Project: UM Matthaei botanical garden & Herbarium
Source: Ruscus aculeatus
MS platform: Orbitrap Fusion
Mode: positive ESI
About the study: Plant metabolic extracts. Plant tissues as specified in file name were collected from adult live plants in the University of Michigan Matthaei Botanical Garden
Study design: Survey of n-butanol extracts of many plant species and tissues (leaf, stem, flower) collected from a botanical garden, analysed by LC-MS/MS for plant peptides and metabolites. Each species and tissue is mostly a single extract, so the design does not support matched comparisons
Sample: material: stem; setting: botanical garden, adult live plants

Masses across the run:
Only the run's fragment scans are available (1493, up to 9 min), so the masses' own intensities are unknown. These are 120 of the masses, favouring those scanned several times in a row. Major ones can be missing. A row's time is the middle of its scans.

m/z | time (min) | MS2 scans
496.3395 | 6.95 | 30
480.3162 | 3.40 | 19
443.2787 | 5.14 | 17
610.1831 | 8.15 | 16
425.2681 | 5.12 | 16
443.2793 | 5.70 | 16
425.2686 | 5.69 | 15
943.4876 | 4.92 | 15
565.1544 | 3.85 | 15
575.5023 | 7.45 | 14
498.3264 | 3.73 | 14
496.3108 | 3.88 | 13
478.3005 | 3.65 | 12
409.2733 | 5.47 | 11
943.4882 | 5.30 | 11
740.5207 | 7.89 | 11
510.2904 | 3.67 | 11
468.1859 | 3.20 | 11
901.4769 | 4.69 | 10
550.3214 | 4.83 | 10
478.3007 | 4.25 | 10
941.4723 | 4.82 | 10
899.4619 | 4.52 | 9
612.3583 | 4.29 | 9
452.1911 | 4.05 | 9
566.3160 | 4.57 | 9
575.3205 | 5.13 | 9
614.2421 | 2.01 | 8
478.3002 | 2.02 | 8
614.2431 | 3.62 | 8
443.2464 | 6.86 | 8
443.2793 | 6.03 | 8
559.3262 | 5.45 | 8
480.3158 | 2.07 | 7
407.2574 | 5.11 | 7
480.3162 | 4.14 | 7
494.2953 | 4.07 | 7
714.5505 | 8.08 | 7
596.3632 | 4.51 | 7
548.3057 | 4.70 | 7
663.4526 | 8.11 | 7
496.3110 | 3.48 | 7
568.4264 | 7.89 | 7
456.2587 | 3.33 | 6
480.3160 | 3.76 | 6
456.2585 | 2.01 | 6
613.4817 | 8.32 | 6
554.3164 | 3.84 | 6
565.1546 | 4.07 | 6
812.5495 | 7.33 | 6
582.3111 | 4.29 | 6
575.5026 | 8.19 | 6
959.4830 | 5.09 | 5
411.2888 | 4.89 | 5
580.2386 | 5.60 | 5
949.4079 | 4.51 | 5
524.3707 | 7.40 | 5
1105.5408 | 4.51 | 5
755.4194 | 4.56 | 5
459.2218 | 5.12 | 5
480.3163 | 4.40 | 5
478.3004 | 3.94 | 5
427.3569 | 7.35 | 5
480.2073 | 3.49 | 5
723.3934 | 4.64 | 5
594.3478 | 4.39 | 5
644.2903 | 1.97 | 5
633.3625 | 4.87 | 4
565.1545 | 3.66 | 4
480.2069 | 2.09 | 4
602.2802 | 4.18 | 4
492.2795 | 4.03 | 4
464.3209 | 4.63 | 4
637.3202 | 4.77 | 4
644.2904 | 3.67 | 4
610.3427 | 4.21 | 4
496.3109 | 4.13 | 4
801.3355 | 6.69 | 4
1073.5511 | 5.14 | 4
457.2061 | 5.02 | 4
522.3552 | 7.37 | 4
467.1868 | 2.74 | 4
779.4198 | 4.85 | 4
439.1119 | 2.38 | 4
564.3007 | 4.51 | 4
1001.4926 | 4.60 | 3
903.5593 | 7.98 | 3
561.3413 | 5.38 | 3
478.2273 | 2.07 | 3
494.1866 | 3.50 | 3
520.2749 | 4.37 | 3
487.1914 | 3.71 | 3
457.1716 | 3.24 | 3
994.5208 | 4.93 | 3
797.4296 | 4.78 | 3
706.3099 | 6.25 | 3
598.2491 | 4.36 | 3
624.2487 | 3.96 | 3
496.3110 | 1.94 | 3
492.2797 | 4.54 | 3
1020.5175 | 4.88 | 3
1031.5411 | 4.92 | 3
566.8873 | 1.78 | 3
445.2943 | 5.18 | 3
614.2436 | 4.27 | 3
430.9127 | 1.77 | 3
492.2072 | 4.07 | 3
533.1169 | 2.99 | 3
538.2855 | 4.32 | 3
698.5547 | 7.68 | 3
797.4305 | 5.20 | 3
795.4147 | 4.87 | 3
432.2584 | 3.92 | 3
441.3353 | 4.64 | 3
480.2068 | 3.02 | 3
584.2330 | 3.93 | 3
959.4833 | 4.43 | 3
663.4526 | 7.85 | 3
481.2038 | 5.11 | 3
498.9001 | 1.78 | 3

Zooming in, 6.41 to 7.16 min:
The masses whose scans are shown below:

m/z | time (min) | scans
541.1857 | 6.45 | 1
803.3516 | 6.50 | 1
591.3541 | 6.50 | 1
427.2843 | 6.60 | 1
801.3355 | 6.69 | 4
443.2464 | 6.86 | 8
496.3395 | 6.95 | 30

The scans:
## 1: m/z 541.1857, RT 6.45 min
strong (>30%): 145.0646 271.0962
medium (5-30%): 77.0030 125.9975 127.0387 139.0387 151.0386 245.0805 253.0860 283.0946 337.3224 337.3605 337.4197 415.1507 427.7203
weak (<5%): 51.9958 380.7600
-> The ion at 271.0962 would be the monomer if this is a proton-bound dimer. Fragments with one fitting formula: 139.0387 C7H7O3+. Formula: undetermined. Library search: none.

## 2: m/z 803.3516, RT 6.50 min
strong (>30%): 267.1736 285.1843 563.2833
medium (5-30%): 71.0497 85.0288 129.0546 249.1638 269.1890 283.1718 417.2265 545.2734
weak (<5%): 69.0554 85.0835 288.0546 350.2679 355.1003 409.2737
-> Best ion formula, uncertain: C38H59O16S+. This scan alone may not settle the call. (p = 0.74).
Peak assignments: 563.2833 C30H43O10+; 545.2734 C30H41O9+; 417.2265 C24H33O6+; 409.2737 C27H37O3+; 355.1003 C20H19O4S+; 285.1843 C19H25O2+; 283.1718 C16H27O2S+; 269.1890 C19H25O+; 267.1736 C19H23O+; 249.1638 C19H21+; 129.0546 C6H9O3+; 85.0288 C4H5O2+; 71.0497 C4H7O+

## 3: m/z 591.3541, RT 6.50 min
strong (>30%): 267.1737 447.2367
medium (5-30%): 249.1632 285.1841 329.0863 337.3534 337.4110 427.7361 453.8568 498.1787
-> Likely formula C33H50O9 ([M+H]+, ion C33H51O9+). This scan alone may not settle the call. (p = 0.70).
Peak assignments: 447.2367 C25H35O7+ (C8H16O2 lost); 329.0863 C14H17O9+; 285.1841 C19H25O2+; 267.1737 C19H23O+; 249.1632 C19H21+
Ranked candidates for C33H50O9 [M+H]+: CC1CCC2(OC1)OC1CC3C4CC=C5CC(OC(=O)C(O)C(O)C(O)C(O)C=O)CCC5(C)C4CCC3(C)C1C2C 0.16; CC1CCC2(OC1)OC1CC3C4CC=C5CC(OC6OC(C(=O)O)C(O)C(O)C6O)CCC5(C)C4CCC3(C)C1C2C (in silico) 0.11; not listed 0.73

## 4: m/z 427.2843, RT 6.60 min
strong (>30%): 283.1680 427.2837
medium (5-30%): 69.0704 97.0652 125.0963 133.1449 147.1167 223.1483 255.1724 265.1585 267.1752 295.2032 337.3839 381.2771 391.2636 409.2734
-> Ion formula C27H39O4+; adduct and structure open. (p = 1.00).
Peak assignments: 427.2837 C27H39O4+ (precursor); 409.2734 C27H37O3+ (H2O lost); 391.2636 C27H35O2+ (2 H2O lost); 381.2771 C26H37O2+ (CH2O2 lost); 283.1680 C19H23O2+ (C8H16O2 lost); 267.1752 C19H23O+ (C8H16O3 lost); 265.1585 C19H21O+ (C8H18O3 lost); 223.1483 C17H19+; 147.1167 C11H15+; 125.0963 C8H13O+; 97.0652 C6H9O+; 69.0704 C5H9+

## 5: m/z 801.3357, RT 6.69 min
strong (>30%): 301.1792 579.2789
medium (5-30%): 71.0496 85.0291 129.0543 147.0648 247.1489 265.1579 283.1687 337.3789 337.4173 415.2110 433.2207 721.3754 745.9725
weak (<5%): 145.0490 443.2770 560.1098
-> Fragments with one fitting formula: 129.0543 C6H9O3+, 71.0496 C4H7O+. Formula: undetermined. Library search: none.

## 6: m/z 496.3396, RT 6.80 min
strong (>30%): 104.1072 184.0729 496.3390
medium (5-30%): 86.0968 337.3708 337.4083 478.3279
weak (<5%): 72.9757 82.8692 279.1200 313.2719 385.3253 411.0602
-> lysophosphatidylcholine; LPC 16:0; C24H50NO7P; [M+H]+.
Peak assignments: 496.3390 C24H51NO7P+ (precursor); 478.3279 C24H49NO6P+ (H2O lost); 184.0729 C5H15NO4P+; 104.1072 C5H14NO+; 86.0968 C5H12N+

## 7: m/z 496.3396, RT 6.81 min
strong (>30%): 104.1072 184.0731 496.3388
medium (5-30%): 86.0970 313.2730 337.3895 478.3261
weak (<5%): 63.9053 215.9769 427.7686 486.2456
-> Level 3: LPC 16:0 | C24H50NO7P | [M+H]+.
Peak assignments: 496.3388 C24H51NO7P+ (precursor); 313.2730 C19H37O3+ (C5H14NO4P lost); 184.0731 C5H15NO4P+; 104.1072 C5H14NO+; 86.0970 C5H12N+

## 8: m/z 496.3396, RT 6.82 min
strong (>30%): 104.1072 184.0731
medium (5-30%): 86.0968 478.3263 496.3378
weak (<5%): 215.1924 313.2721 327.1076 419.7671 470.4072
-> Fragments are those of a lysophosphatidylcholine. Mass fits LPC 16:0, C24H50NO7P, as [M+H]+.
Peak assignments: 496.3378 C24H51NO7P+ (precursor); 184.0731 C5H15NO4P+; 104.1072 C5H14NO+; 86.0968 C5H12N+

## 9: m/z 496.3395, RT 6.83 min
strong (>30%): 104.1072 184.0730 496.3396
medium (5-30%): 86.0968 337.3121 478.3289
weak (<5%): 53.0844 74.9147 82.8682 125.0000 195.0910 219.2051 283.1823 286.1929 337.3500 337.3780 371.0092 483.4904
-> Lipid: LPC 16:0 (C24H50NO7P, [M+H]+).
Peak assignments: 496.3396 C24H51NO7P+ (precursor); 478.3289 C24H49NO6P+ (H2O lost); 184.0730 C5H15NO4P+; 104.1072 C5H14NO+; 86.0968 C5H12N+

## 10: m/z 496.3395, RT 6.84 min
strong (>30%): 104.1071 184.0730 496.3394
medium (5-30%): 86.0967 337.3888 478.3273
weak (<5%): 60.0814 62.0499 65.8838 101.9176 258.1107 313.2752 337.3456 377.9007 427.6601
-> lysophosphatidylcholine; LPC 16:0; C24H50NO7P; [M+H]+.
Peak assignments: 496.3394 C24H51NO7P+ (precursor); 478.3273 C24H49NO6P+ (H2O lost); 184.0730 C5H15NO4P+; 104.1071 C5H14NO+; 86.0967 C5H12N+

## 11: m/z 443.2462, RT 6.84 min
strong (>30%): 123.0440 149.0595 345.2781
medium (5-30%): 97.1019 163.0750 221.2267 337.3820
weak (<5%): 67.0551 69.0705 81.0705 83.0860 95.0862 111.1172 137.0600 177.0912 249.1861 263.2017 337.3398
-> Best ion formula, uncertain: C23H39O6S+. (p = 0.51).
Peak assignments: 345.2781 C23H37O2+ (H2O4S lost); 221.2267 C16H29+; 177.0912 C11H13O2+; 163.0750 C10H11O2+; 149.0595 C9H9O2+; 123.0440 C7H7O2+; 97.1019 C7H13+; 95.0862 C7H11+; 83.0860 C6H11+

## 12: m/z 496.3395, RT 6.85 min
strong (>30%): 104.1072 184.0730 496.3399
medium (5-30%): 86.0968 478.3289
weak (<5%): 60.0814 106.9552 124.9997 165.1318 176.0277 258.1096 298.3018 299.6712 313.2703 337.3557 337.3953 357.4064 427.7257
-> [M+H]+ of LPC 16:0, C24H50NO7P (rule-based lipid annotation). Branching and the place of the chain on the backbone are not determined.
Peak assignments: 496.3399 C24H51NO7P+ (precursor); 478.3289 C24H49NO6P+ (H2O lost); 184.0730 C5H15NO4P+; 104.1072 C5H14NO+; 86.0968 C5H12N+

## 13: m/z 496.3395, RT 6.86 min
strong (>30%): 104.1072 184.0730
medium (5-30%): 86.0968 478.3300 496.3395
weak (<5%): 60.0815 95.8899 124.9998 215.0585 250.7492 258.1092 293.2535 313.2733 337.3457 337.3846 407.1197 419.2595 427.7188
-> Lipid: LPC 16:0 (C24H50NO7P, [M+H]+).
Peak assignments: 496.3395 C24H51NO7P+ (precursor); 478.3300 C24H49NO6P+ (H2O lost); 184.0730 C5H15NO4P+; 104.1072 C5H14NO+; 86.0968 C5H12N+

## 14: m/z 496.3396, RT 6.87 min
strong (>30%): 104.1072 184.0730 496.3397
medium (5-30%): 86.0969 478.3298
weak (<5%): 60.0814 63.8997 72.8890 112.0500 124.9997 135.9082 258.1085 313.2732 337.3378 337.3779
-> lysophosphatidylcholine; LPC 16:0; C24H50NO7P; [M+H]+.
Peak assignments: 496.3397 C24H51NO7P+ (precursor); 478.3298 C24H49NO6P+ (H2O lost); 184.0730 C5H15NO4P+; 104.1072 C5H14NO+; 86.0969 C5H12N+

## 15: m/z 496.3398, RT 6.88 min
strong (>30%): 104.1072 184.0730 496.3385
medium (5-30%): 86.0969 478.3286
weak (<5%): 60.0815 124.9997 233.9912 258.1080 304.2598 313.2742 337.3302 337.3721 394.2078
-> Fragments are those of a lysophosphatidylcholine. Mass fits LPC 16:0, C24H50NO7P, as [M+H]+.
Peak assignments: 496.3385 C24H51NO7P+ (precursor); 478.3286 C24H49NO6P+ (H2O lost); 184.0730 C5H15NO4P+; 104.1072 C5H14NO+; 86.0969 C5H12N+

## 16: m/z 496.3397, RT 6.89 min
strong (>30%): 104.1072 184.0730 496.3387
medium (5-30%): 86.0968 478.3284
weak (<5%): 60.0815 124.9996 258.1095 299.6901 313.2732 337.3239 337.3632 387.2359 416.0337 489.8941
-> lysophosphatidylcholine; LPC 16:0; C24H50NO7P; [M+H]+.
Peak assignments: 496.3387 C24H51NO7P+ (precursor); 478.3284 C24H49NO6P+ (H2O lost); 184.0730 C5H15NO4P+; 104.1072 C5H14NO+; 86.0968 C5H12N+

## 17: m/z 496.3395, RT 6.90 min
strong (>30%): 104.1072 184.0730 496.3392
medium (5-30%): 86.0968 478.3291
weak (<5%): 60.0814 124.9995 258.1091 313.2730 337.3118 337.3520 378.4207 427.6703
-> LPC 16:0, C24H50NO7P, [M+H]+; lysophosphatidylcholine by its class-specific fragments.
Peak assignments: 496.3392 C24H51NO7P+ (precursor); 478.3291 C24H49NO6P+ (H2O lost); 184.0730 C5H15NO4P+; 104.1072 C5H14NO+; 86.0968 C5H12N+

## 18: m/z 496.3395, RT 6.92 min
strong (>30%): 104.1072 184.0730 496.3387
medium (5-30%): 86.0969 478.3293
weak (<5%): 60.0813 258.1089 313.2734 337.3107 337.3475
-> LPC 16:0, C24H50NO7P, [M+H]+; lysophosphatidylcholine by its class-specific fragments.
Peak assignments: 496.3387 C24H51NO7P+ (precursor); 478.3293 C24H49NO6P+ (H2O lost); 184.0730 C5H15NO4P+; 104.1072 C5H14NO+; 86.0969 C5H12N+

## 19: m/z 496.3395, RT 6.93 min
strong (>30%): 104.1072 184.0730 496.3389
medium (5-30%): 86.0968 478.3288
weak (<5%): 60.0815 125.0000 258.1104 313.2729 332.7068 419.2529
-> lysophosphatidylcholine; LPC 16:0; C24H50NO7P; [M+H]+.
Peak assignments: 496.3389 C24H51NO7P+ (precursor); 478.3288 C24H49NO6P+ (H2O lost); 184.0730 C5H15NO4P+; 104.1072 C5H14NO+; 86.0968 C5H12N+

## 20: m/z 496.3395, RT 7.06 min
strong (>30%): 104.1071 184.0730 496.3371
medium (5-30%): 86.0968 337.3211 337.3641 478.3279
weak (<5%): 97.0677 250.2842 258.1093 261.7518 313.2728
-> [M+H]+ of LPC 16:0, C24H50NO7P (rule-based lipid annotation).
Peak assignments: 496.3371 C24H51NO7P+ (precursor); 478.3279 C24H49NO6P+ (H2O lost); 184.0730 C5H15NO4P+; 104.1071 C5H14NO+; 86.0968 C5H12N+

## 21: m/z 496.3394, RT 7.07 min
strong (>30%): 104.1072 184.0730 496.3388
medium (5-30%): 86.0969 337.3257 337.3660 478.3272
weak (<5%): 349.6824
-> Lipid: LPC 16:0 (C24H50NO7P, [M+H]+).
Peak assignments: 496.3388 C24H51NO7P+ (precursor); 478.3272 C24H49NO6P+ (H2O lost); 184.0730 C5H15NO4P+; 104.1072 C5H14NO+; 86.0969 C5H12N+

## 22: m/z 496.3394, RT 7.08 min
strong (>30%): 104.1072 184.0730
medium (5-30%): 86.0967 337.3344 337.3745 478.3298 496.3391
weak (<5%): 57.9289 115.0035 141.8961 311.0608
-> lysophosphatidylcholine; LPC 16:0; C24H50NO7P; [M+H]+.
Peak assignments: 496.3391 C24H51NO7P+ (precursor); 478.3298 C24H49NO6P+ (H2O lost); 184.0730 C5H15NO4P+; 104.1072 C5H14NO+; 86.0967 C5H12N+

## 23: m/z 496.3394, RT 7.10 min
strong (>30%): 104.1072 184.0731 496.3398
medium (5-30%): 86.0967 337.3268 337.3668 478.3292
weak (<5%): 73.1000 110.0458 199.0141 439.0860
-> Level 3: LPC 16:0 | C24H50NO7P | [M+H]+.
Peak assignments: 496.3398 C24H51NO7P+ (precursor); 478.3292 C24H49NO6P+ (H2O lost); 184.0731 C5H15NO4P+; 104.1072 C5H14NO+; 86.0967 C5H12N+

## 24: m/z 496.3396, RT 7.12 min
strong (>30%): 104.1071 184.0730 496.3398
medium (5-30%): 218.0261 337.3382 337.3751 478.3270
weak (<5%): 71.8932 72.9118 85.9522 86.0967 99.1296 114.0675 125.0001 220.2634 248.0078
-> lysophosphatidylcholine; LPC 16:0; C24H50NO7P; [M+H]+. Branching and the place of the chain on the backbone are not determined.
Peak assignments: 496.3398 C24H51NO7P+ (precursor); 478.3270 C24H49NO6P+ (H2O lost); 184.0730 C5H15NO4P+; 125.0001 C2H6O4P+; 104.1071 C5H14NO+; 86.0967 C5H12N+

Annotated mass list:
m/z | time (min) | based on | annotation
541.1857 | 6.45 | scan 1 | unknown
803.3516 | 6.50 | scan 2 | tentatively C38H59O16S+
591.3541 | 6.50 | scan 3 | probably C33H50O9 [M+H]+
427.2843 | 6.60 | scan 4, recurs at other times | C27H39O4+ (perhaps background, or a peak's tail)
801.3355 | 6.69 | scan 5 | unknown
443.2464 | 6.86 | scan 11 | tentatively C23H39O6S+
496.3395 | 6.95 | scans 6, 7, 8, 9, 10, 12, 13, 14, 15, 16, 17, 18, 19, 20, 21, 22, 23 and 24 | LPC 16:0, C24H50NO7P [M+H]+